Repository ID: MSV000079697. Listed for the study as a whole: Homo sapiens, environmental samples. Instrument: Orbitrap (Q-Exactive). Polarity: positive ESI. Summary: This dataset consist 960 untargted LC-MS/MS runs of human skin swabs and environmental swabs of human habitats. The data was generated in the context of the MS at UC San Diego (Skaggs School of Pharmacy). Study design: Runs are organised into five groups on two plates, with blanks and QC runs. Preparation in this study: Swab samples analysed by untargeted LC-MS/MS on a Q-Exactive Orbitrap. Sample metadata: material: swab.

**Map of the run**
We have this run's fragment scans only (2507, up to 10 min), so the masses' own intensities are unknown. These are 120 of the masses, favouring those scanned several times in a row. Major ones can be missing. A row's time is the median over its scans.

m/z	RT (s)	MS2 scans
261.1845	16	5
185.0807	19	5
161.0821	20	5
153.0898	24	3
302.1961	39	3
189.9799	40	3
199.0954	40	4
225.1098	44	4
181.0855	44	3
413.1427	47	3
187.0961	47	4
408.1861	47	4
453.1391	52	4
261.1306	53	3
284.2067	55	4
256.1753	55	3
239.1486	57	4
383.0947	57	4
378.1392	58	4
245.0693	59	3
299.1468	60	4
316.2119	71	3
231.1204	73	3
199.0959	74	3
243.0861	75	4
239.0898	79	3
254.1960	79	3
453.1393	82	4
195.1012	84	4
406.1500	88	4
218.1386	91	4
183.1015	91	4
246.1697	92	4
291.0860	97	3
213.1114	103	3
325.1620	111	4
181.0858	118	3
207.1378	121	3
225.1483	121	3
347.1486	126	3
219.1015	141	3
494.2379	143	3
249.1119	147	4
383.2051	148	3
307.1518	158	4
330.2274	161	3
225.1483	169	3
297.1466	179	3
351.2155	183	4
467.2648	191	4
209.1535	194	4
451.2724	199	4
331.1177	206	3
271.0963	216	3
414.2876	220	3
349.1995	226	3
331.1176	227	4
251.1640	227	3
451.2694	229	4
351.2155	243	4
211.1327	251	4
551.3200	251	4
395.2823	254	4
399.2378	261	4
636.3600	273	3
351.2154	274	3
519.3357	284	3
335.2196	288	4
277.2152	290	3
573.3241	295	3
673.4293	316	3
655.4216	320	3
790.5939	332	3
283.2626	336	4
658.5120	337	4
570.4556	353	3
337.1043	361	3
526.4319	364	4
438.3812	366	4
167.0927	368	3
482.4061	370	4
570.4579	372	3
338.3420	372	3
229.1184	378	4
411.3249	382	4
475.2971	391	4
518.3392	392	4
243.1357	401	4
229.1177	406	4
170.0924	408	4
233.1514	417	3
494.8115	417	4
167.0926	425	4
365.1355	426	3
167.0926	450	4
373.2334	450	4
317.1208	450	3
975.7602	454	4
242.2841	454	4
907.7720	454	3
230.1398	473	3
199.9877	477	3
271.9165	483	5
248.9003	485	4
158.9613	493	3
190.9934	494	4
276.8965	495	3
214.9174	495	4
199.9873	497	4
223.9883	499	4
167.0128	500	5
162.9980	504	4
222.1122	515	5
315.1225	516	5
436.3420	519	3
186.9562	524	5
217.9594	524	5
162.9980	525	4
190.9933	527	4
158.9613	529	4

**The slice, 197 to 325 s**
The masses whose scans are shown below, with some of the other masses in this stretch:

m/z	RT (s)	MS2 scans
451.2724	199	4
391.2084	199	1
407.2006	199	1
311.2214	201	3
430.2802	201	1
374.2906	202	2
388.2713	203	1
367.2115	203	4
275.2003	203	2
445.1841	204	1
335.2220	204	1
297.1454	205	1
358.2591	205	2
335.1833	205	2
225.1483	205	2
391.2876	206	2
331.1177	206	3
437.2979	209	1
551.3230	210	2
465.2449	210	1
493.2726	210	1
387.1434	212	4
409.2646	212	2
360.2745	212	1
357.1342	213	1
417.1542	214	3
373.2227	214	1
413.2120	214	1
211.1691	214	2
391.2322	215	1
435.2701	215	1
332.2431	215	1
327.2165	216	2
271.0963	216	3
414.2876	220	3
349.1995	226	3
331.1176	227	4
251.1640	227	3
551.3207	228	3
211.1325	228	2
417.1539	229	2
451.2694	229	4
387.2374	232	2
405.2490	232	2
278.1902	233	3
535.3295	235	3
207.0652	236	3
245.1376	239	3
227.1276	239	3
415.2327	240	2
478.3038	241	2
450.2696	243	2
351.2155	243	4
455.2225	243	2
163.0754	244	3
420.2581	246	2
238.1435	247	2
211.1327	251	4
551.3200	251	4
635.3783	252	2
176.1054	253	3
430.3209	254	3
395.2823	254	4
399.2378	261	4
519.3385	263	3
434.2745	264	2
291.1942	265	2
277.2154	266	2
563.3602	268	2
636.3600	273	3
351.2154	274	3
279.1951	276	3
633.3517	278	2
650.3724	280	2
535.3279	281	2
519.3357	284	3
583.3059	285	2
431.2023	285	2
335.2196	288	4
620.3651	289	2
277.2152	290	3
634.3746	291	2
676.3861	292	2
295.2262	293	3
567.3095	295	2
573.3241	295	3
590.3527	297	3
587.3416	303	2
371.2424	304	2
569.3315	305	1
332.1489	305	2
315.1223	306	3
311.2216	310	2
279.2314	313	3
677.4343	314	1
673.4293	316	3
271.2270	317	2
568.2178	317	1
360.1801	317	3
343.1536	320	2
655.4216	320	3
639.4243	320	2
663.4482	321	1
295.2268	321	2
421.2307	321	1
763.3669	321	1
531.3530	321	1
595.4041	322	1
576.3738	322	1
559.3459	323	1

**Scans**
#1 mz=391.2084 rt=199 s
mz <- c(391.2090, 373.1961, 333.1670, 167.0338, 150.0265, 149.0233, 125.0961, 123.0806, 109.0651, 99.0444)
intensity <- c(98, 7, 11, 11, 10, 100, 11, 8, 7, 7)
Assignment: Best ion formula, uncertain: C20H32NaO6+. A better scan would help confirm this.
Assigned peaks:
- 99.0444 C5H7O2+
- 109.0651 C7H9O+
- 149.0233 C8H5O3+
- 167.0338 C8H7O4+
- 333.1670 C17H26NaO5+ (C3H6O lost)
- 391.2090 C20H32NaO6+ precursor

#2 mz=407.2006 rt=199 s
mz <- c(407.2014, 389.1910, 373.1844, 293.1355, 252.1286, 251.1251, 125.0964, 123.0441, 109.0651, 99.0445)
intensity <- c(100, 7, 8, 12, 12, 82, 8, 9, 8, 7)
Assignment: Fragments with one fitting formula: 123.0441 C7H7O2+, 109.0651 C7H9O+, 99.0445 C5H7O2+. Formula: undetermined. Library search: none.

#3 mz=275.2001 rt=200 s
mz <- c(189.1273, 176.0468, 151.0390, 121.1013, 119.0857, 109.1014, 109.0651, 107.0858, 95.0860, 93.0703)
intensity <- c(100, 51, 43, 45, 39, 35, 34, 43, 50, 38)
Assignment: Fragments with one fitting formula: 119.0857 C9H11+, 109.1014 C8H13+, 109.0651 C7H9O+, 107.0858 C8H11+, 95.0860 C7H11+, 93.0703 C7H9+. Formula: undetermined. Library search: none.

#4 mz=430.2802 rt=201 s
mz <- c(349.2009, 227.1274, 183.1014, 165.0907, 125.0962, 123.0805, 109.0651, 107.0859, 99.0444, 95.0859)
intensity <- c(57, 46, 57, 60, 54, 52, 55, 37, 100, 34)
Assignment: The ion is C22H40NO7+. A better scan would help confirm this.
Assigned peaks:
- 95.0859 C7H11+
- 99.0444 C5H7O2+
- 107.0859 C8H11+
- 109.0651 C7H9O+
- 165.0907 C10H13O2+
- 183.1014 C10H15O3+
- 227.1274 C12H19O4+
- 349.2009 C20H29O5+

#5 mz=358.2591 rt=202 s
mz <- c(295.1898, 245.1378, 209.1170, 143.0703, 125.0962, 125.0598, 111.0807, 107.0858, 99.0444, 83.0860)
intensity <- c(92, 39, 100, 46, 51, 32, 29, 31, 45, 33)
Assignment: Best ion formula, uncertain: C19H36NO5+. A better scan would help confirm this.
Assigned peaks:
- 83.0860 C6H11+
- 99.0444 C5H7O2+
- 107.0858 C8H11+
- 111.0807 C7H11O+
- 125.0598 C7H9O2+
- 143.0703 C7H11O3+
- 245.1378 C12H21O5+
- 295.1898 C17H27O4+

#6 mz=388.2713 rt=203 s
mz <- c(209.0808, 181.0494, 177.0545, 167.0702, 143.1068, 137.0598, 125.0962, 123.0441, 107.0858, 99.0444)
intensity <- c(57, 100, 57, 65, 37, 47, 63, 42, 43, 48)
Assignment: Fragments with one fitting formula: 143.1068 C8H15O2+, 123.0441 C7H7O2+, 107.0858 C8H11+, 99.0444 C5H7O2+. Formula: undetermined. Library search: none.

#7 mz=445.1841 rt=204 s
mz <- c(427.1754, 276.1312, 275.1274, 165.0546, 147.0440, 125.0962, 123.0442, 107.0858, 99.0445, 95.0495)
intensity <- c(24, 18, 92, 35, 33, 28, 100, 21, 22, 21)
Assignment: Precursor loses H2O to 427.1754. Candidate ion formulas, none certain: C24H29O8+ 0.84; C18H30N4O7P+ 0.12. If C24H29O8+: peaks explained: 427.1754 C24H27O7+, 275.1274 C16H19O4+, 165.0546 C9H9O3+, 147.0440 C9H7O2+, 123.0442 C7H7O2+, 107.0858 C8H11+, 99.0445 C5H7O2+, 95.0495 C6H7O+. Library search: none.

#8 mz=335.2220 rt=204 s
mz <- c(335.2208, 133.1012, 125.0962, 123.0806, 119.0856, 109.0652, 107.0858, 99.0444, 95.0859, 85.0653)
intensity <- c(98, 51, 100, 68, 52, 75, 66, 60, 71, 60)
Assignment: The ion is C20H31O4+.
Assigned peaks:
- 85.0653 C5H9O+
- 95.0859 C7H11+
- 99.0444 C5H7O2+
- 107.0858 C8H11+
- 109.0652 C7H9O+
- 119.0856 C9H11+
- 335.2208 C20H31O4+ precursor

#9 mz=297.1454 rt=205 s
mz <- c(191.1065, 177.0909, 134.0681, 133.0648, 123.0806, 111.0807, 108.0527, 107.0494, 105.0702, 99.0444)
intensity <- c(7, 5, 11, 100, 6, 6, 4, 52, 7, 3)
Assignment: Fragments with one fitting formula: 111.0807 C7H11O+, 107.0494 C7H7O+, 105.0702 C8H9+. Candidate ion formulas, none certain: C12H26O6P+ 0.50. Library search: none.

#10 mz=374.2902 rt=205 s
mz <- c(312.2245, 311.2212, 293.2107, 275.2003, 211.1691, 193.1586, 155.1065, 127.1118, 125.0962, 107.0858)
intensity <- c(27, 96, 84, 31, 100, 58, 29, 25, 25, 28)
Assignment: Best ion formula, uncertain: C20H40NO5+. A better scan would help confirm this.
Assigned peaks:
- 107.0858 C8H11+
- 127.1118 C8H15O+
- 155.1065 C9H15O2+
- 193.1586 C13H21O+
- 211.1691 C13H23O2+
- 275.2003 C18H27O2+
- 293.2107 C18H29O3+
- 311.2212 C18H31O4+

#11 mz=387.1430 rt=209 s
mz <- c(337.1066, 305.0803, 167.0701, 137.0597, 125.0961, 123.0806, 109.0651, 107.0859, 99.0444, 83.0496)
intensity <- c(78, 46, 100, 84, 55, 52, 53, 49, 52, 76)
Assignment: Best ion formula, uncertain: C21H23O7+. A better scan would help confirm this.
Candidates for C21H22O7 [M+H]+, with the chance of each:
- COc1cc(C2Oc3c(OC)cc(C=CC=O)cc3C2CO)cc(OC)c1O, p=0.13
- COc1cc(CC2C(=O)OCC2Cc2ccc3c(c2)OCO3)cc(OC)c1O, p=0.03
- other, p=0.84
Assigned peaks:
- 83.0496 C5H7O+
- 99.0444 C5H7O2+
- 107.0859 C8H11+
- 109.0651 C7H9O+
- 137.0597 C8H9O2+
- 167.0701 C9H11O3+
- 305.0803 C19H13O4+
- 337.1066 C20H17O5+

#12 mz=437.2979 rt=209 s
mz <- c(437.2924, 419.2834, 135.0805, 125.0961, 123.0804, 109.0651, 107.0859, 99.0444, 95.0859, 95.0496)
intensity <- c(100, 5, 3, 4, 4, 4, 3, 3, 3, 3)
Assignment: Fragments with one fitting formula: 109.0651 C7H9O+, 107.0859 C8H11+, 99.0444 C5H7O2+, 95.0859 C7H11+, 95.0496 C6H7O+. Formula: undetermined. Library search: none.

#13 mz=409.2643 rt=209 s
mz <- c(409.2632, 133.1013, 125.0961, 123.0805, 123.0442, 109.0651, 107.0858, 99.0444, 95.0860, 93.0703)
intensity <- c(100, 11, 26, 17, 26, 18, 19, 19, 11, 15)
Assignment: Fragments with one fitting formula: 123.0442 C7H7O2+, 109.0651 C7H9O+, 107.0858 C8H11+, 99.0444 C5H7O2+, 95.0860 C7H11+, 93.0703 C7H9+. Formula: undetermined. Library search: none.

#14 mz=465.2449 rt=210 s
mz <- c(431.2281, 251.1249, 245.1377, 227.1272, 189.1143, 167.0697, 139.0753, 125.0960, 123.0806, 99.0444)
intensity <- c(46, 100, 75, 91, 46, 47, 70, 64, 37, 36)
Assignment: Fragments with one fitting formula: 99.0444 C5H7O2+. Candidate ion formulas, none certain: C20H37N2O10+ 0.10. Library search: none.

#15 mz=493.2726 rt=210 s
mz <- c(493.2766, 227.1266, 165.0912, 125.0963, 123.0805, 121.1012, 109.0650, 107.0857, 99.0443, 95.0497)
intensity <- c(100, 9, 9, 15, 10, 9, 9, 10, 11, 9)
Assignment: Fragments with one fitting formula: 109.0650 C7H9O+, 107.0857 C8H11+, 99.0443 C5H7O2+, 95.0497 C6H7O+. Formula: undetermined. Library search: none.

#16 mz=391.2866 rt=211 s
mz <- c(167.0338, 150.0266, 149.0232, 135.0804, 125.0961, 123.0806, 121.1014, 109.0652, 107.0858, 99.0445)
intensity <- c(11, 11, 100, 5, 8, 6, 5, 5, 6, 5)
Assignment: Fragments with one fitting formula: 109.0652 C7H9O+, 107.0858 C8H11+, 99.0445 C5H7O2+. Candidate ion formulas, none certain: C21H43O4S+ 0.27. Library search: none.

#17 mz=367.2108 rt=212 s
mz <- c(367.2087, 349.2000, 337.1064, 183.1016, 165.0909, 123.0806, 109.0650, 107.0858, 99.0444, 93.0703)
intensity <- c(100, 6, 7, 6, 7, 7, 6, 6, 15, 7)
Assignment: Precursor loses H2O to 349.2000. Fragments with one fitting formula: 109.0650 C7H9O+, 107.0858 C8H11+, 99.0444 C5H7O2+, 93.0703 C7H9+. Formula: undetermined. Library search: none.

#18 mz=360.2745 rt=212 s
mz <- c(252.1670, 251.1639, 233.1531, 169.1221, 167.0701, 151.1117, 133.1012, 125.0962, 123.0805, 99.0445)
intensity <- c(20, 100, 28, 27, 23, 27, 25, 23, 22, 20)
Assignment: Best ion formula, uncertain: C19H38NO5+. The call may need more than this one scan.
Assigned peaks:
- 99.0445 C5H7O2+
- 151.1117 C10H15O+
- 167.0701 C9H11O3+
- 169.1221 C10H17O2+

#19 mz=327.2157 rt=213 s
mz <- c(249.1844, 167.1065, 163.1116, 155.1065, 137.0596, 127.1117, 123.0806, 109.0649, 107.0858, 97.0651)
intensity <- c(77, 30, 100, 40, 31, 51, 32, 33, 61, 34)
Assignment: C18H31O5+; most likely C18H30O5 as [M+H]+. No structure assigned.
Assigned peaks:
- 97.0651 C6H9O+
- 107.0858 C8H11+
- 109.0649 C7H9O+
- 127.1117 C8H15O+
- 137.0596 C8H9O2+
- 155.1065 C9H15O2+
- 163.1116 C11H15O+
- 167.1065 C10H15O2+
- 249.1844 C16H25O2+ (C2H6O3 lost)

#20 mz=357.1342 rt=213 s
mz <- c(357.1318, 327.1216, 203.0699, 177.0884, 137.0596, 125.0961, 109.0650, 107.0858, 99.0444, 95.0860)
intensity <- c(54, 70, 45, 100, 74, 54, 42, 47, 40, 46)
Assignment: Fragments with one fitting formula: 109.0650 C7H9O+, 107.0858 C8H11+, 99.0444 C5H7O2+, 95.0860 C7H11+. Formula: undetermined. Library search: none.

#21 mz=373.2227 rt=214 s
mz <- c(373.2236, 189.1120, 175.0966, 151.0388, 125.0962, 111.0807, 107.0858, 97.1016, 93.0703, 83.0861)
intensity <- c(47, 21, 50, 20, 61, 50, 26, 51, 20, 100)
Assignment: Best ion formula, uncertain: C19H33O7+. A better scan would help confirm this.
Assigned peaks:
- 83.0861 C6H11+
- 93.0703 C7H9+
- 97.1016 C7H13+
- 107.0858 C8H11+
- 111.0807 C7H11O+
- 151.0388 C8H7O3+
- 175.0966 C8H15O4+
- 189.1120 C9H17O4+
- 373.2236 C19H33O7+ precursor

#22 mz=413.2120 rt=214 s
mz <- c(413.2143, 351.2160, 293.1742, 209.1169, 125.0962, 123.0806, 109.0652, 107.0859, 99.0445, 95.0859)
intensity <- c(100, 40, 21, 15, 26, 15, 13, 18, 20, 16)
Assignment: Fragments with one fitting formula: 109.0652 C7H9O+, 107.0859 C8H11+, 99.0445 C5H7O2+, 95.0859 C7H11+. Formula: undetermined. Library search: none.

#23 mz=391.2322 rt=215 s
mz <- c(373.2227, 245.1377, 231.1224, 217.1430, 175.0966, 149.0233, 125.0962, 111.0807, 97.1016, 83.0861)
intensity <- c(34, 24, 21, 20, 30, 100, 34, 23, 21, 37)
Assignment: Best ion formula, uncertain: C19H35O8+.
Assigned peaks:
- 83.0861 C6H11+
- 97.1016 C7H13+
- 111.0807 C7H11O+
- 149.0233 C8H5O3+
- 175.0966 C8H15O4+
- 217.1430 C11H21O4+
- 231.1224 C11H19O5+
- 245.1377 C12H21O5+
- 373.2227 C19H33O7+ (H2O lost)

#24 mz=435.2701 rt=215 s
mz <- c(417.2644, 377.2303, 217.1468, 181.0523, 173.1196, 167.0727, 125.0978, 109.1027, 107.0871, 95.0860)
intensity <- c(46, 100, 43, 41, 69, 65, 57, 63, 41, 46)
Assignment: Best ion formula, uncertain: C20H39N2O8+. This ion alone may not settle the call.
Assigned peaks:
- 95.0860 C7H11+
- 167.0727 C12H9N+•
- 173.1196 C12H15N+•
- 181.0523 C12H7NO+•
- 217.1468 C14H19NO+•

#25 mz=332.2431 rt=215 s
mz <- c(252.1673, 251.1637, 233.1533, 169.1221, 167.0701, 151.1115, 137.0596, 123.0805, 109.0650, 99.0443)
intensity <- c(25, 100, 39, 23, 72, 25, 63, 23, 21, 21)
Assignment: C17H34NO5+; most likely C17H30O5 as [M+NH4]+. No structure assigned.
Assigned peaks:
- 99.0443 C5H7O2+
- 109.0650 C7H9O+
- 137.0596 C8H9O2+
- 151.1115 C10H15O+
- 167.0701 C9H11O3+
- 169.1221 C10H17O2+
- 233.1533 C15H21O2+
- 251.1637 C15H23O3+

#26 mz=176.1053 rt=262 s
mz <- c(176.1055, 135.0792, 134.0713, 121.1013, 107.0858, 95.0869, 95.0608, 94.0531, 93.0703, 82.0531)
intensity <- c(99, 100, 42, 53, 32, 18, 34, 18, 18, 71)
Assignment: Best ion formula, uncertain: C9H15NNaO+. This ion alone may not settle the call.

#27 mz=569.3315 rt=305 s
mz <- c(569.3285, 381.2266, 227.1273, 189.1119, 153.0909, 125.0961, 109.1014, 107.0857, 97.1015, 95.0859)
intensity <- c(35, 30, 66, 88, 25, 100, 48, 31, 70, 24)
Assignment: Level 4: C30H49O10+.
Assigned peaks:
- 95.0859 C7H11+
- 97.1015 C7H13+
- 107.0857 C8H11+
- 109.1014 C8H13+
- 189.1119 C9H17O4+
- 227.1273 C12H19O4+
- 381.2266 C21H33O6+
- 569.3285 C30H49O10+ precursor

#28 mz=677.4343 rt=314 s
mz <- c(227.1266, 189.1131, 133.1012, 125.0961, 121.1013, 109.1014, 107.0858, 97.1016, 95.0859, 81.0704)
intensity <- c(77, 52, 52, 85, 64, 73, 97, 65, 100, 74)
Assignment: Fragments with one fitting formula: 109.1014 C8H13+, 107.0858 C8H11+, 97.1016 C7H13+, 95.0859 C7H11+, 81.0704 C6H9+. Formula: undetermined. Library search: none.

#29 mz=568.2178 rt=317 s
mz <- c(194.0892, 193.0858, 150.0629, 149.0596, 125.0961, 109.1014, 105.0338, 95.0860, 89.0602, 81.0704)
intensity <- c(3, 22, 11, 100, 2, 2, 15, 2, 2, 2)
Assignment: C30H34NO10+; most likely C30H30O10 as [M+NH4]+. No structure assigned.
Candidates for C30H30O10 [M+NH4]+, with the chance of each:
- O=C(OCCOCCOC(=O)c1ccccc1C(=O)OCCOCCOC(=O)c1ccccc1)c1ccccc1 (in silico), p=0.18
- other, p=0.82
Assigned peaks:
- 105.0338 C7H5O+
- 149.0596 C9H9O2+
- 193.0858 C11H13O3+

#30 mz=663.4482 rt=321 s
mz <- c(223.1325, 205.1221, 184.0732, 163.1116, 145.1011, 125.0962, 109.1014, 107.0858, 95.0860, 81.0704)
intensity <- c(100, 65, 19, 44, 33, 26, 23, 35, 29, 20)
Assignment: Fragments with one fitting formula: 145.1011 C11H13+, 109.1014 C8H13+, 107.0858 C8H11+, 95.0860 C7H11+, 81.0704 C6H9+. Candidate ion formulas, none certain: C38H63O9+ 0.21; C37H64N2O6P+ 0.08. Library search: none.

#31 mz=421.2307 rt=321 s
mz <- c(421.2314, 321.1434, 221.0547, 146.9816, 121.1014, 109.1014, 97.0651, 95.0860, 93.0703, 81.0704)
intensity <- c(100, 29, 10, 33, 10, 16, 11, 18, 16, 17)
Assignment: Likely Tri(butoxyethyl)phosphate, CCCCOCCOP(=O)(OCCOCCCC)OCCOCCCC or a close isomer (C18H39O7P, [M+Na]+). Class: Organic phosphoric acids and derivatives. A better scan would help confirm this.
Candidates for C18H39O7P [M+Na]+, with the chance of each:
- Tri(butoxyethyl)phosphate, CCCCOCCOP(=O)(OCCOCCCC)OCCOCCCC, p=0.41
- other, p=0.59
Assigned peaks:
- 81.0704 C6H9+
- 93.0703 C7H9+
- 95.0860 C7H11+
- 97.0651 C6H9O+
- 109.1014 C8H13+
- 146.9816 C2H5NaO4P+
- 221.0547 C6H15NaO5P+
- 321.1434 C12H27NaO6P+
- 421.2314 C18H39NaO7P+ precursor

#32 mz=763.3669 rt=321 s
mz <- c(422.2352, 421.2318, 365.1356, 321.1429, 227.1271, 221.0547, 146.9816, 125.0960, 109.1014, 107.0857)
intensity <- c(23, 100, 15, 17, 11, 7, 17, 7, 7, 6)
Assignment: Fragments with one fitting formula: 109.1014 C8H13+, 107.0857 C8H11+. Formula: undetermined. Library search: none.

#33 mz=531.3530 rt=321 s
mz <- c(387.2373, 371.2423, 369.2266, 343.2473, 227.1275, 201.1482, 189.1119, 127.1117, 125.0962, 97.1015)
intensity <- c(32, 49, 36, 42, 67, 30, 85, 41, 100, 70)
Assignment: Best ion formula, uncertain: C28H51O9+.
Assigned peaks:
- 97.1015 C7H13+
- 127.1117 C8H15O+
- 189.1119 C9H17O4+
- 201.1482 C11H21O3+
- 227.1275 C12H19O4+
- 343.2473 C19H35O5+
- 369.2266 C20H33O6+
- 371.2423 C20H35O6+
- 387.2373 C20H35O7+

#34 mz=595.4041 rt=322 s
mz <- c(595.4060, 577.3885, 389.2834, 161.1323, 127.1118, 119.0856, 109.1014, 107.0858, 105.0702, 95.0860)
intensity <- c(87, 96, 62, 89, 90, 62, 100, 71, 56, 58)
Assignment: Fragments with one fitting formula: 161.1323 C12H17+, 127.1118 C8H15O+, 119.0856 C9H11+, 109.1014 C8H13+, 107.0858 C8H11+, 105.0702 C8H9+, 95.0860 C7H11+. Formula: undetermined. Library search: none.

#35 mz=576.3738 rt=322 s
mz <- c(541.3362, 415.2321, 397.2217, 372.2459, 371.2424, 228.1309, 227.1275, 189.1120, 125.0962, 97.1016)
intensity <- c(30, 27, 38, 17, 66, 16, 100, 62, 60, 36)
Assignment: Best ion formula, uncertain: C29H54NO10+.
Assigned peaks:
- 97.1016 C7H13+
- 189.1120 C9H17O4+
- 227.1275 C12H19O4+
- 371.2424 C20H35O6+
- 415.2321 C21H35O8+
- 541.3362 C29H49O9+ (H2O + NH3 lost)

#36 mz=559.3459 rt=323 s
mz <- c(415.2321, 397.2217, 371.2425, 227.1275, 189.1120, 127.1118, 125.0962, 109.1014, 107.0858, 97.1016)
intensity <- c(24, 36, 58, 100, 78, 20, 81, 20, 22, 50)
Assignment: Best ion formula, uncertain: C29H51O10+.
Assigned peaks:
- 97.1016 C7H13+
- 107.0858 C8H11+
- 109.1014 C8H13+
- 127.1118 C8H15O+
- 189.1120 C9H17O4+
- 227.1275 C12H19O4+
- 371.2425 C20H35O6+
- 397.2217 C21H33O7+
- 415.2321 C21H35O8+

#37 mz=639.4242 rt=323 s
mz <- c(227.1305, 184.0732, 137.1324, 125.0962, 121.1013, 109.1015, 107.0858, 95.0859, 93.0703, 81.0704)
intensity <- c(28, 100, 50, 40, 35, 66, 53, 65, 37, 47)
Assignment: Candidate ion formulas, none certain: C39H59O7+ 0.85. If right, neutral C39H58O7, [M+H]+. If C39H59O7+: assigned ions: 137.1324 C10H17+, 109.1015 C8H13+, 107.0858 C8H11+, 95.0859 C7H11+, 93.0703 C7H9+, 81.0704 C6H9+. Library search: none. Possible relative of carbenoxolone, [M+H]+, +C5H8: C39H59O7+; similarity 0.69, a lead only.

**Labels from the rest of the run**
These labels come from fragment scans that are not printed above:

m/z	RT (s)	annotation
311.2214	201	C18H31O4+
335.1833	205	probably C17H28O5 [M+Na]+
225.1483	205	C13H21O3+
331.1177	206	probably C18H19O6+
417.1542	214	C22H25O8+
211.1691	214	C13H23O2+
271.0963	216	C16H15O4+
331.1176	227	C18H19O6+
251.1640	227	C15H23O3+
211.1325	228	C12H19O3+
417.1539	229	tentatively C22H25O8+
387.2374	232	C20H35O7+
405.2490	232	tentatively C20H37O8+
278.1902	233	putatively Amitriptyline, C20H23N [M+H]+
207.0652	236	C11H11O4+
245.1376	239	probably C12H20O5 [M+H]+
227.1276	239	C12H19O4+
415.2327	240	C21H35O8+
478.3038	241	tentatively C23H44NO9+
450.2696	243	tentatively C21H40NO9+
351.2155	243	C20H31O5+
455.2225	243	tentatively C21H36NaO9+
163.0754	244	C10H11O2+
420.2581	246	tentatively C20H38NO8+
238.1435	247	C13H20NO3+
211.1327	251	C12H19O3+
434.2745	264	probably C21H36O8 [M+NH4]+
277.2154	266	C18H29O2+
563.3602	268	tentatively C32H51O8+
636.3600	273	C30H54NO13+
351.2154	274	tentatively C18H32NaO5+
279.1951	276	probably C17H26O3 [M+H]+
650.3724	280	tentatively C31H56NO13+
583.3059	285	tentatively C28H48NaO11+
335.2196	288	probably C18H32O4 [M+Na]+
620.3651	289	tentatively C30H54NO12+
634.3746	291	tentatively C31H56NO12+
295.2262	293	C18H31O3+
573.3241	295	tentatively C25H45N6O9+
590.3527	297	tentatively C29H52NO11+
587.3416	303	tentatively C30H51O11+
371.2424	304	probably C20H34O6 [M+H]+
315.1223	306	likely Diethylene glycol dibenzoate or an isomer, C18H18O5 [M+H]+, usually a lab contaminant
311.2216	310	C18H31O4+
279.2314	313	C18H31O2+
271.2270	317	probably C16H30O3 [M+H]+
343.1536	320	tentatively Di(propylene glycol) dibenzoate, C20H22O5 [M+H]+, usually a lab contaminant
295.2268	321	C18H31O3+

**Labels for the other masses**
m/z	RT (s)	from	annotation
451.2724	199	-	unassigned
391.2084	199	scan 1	tentatively C20H32NaO6+
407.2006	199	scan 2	unassigned
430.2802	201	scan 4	probably C22H40NO7+
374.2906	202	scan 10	tentatively C20H40NO5+
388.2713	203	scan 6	unassigned
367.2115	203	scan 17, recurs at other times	unassigned (perhaps background, or a peak's tail)
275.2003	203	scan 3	unassigned
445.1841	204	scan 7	unassigned
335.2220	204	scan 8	C20H31O4+
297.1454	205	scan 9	unassigned
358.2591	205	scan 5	tentatively C19H36NO5+
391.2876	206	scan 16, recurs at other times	unassigned (perhaps background, or a peak's tail)
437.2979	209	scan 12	unassigned
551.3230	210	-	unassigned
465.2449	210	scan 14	unassigned
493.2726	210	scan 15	unassigned
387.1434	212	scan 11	tentatively C21H23O7+
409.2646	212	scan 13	unassigned
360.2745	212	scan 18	tentatively C19H38NO5+
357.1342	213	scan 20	unassigned
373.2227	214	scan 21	tentatively C19H33O7+
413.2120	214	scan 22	unassigned
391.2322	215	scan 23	tentatively C19H35O8+
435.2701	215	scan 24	tentatively C20H39N2O8+
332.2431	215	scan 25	probably C17H30O5 [M+NH4]+
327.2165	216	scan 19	probably C18H30O5 [M+H]+
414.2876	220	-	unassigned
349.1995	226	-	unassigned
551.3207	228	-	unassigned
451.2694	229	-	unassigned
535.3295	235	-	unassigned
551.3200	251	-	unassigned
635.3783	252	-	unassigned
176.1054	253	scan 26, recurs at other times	tentatively C9H15NNaO+ (perhaps background, or a peak's tail)
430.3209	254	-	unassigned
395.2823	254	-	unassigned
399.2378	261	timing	probably [M+H-H2O]+ of the molecule that gives 434.2745 (C21H36O8)
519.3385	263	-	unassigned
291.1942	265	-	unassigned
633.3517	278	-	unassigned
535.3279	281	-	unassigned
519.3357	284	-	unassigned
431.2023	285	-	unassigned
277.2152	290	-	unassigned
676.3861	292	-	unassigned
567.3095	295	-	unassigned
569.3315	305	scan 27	C30H49O10+
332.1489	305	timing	probably [M+NH4]+ of the molecule that gives 315.1223 (likely Diethylene glycol dibenzoate or an isomer), usually a lab contaminant
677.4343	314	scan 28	unassigned
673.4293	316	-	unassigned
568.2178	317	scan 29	probably C30H30O10 [M+NH4]+
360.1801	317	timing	probably [M+NH4]+ of the molecule that gives 343.1536 (tentatively Di(propylene glycol) dibenzoate), usually a lab contaminant
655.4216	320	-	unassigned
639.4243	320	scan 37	unassigned
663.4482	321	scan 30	unassigned
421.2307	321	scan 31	likely Tri(butoxyethyl)phosphate or an isomer, C18H39O7P [M+Na]+, usually a lab contaminant
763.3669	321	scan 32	unassigned
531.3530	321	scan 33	tentatively C28H51O9+
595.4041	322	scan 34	unassigned
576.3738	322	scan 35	tentatively C29H54NO10+
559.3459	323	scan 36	tentatively C29H51O10+

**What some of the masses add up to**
- At 264 s, 2 masses probably come from one molecule, C21H36O8: 434.2745 [M+NH4]+ and 399.2378 [M+H-H2O]+.
- At 306 s, 2 masses probably come from one molecule, likely Diethylene glycol dibenzoate or an isomer (C18H18O5), usually a lab contaminant: 315.1223 [M+H]+ and 332.1489 [M+NH4]+.
- At 320 s, 2 masses probably come from one molecule, tentatively Di(propylene glycol) dibenzoate (C20H22O5), usually a lab contaminant: 343.1536 [M+H]+ and 360.1801 [M+NH4]+.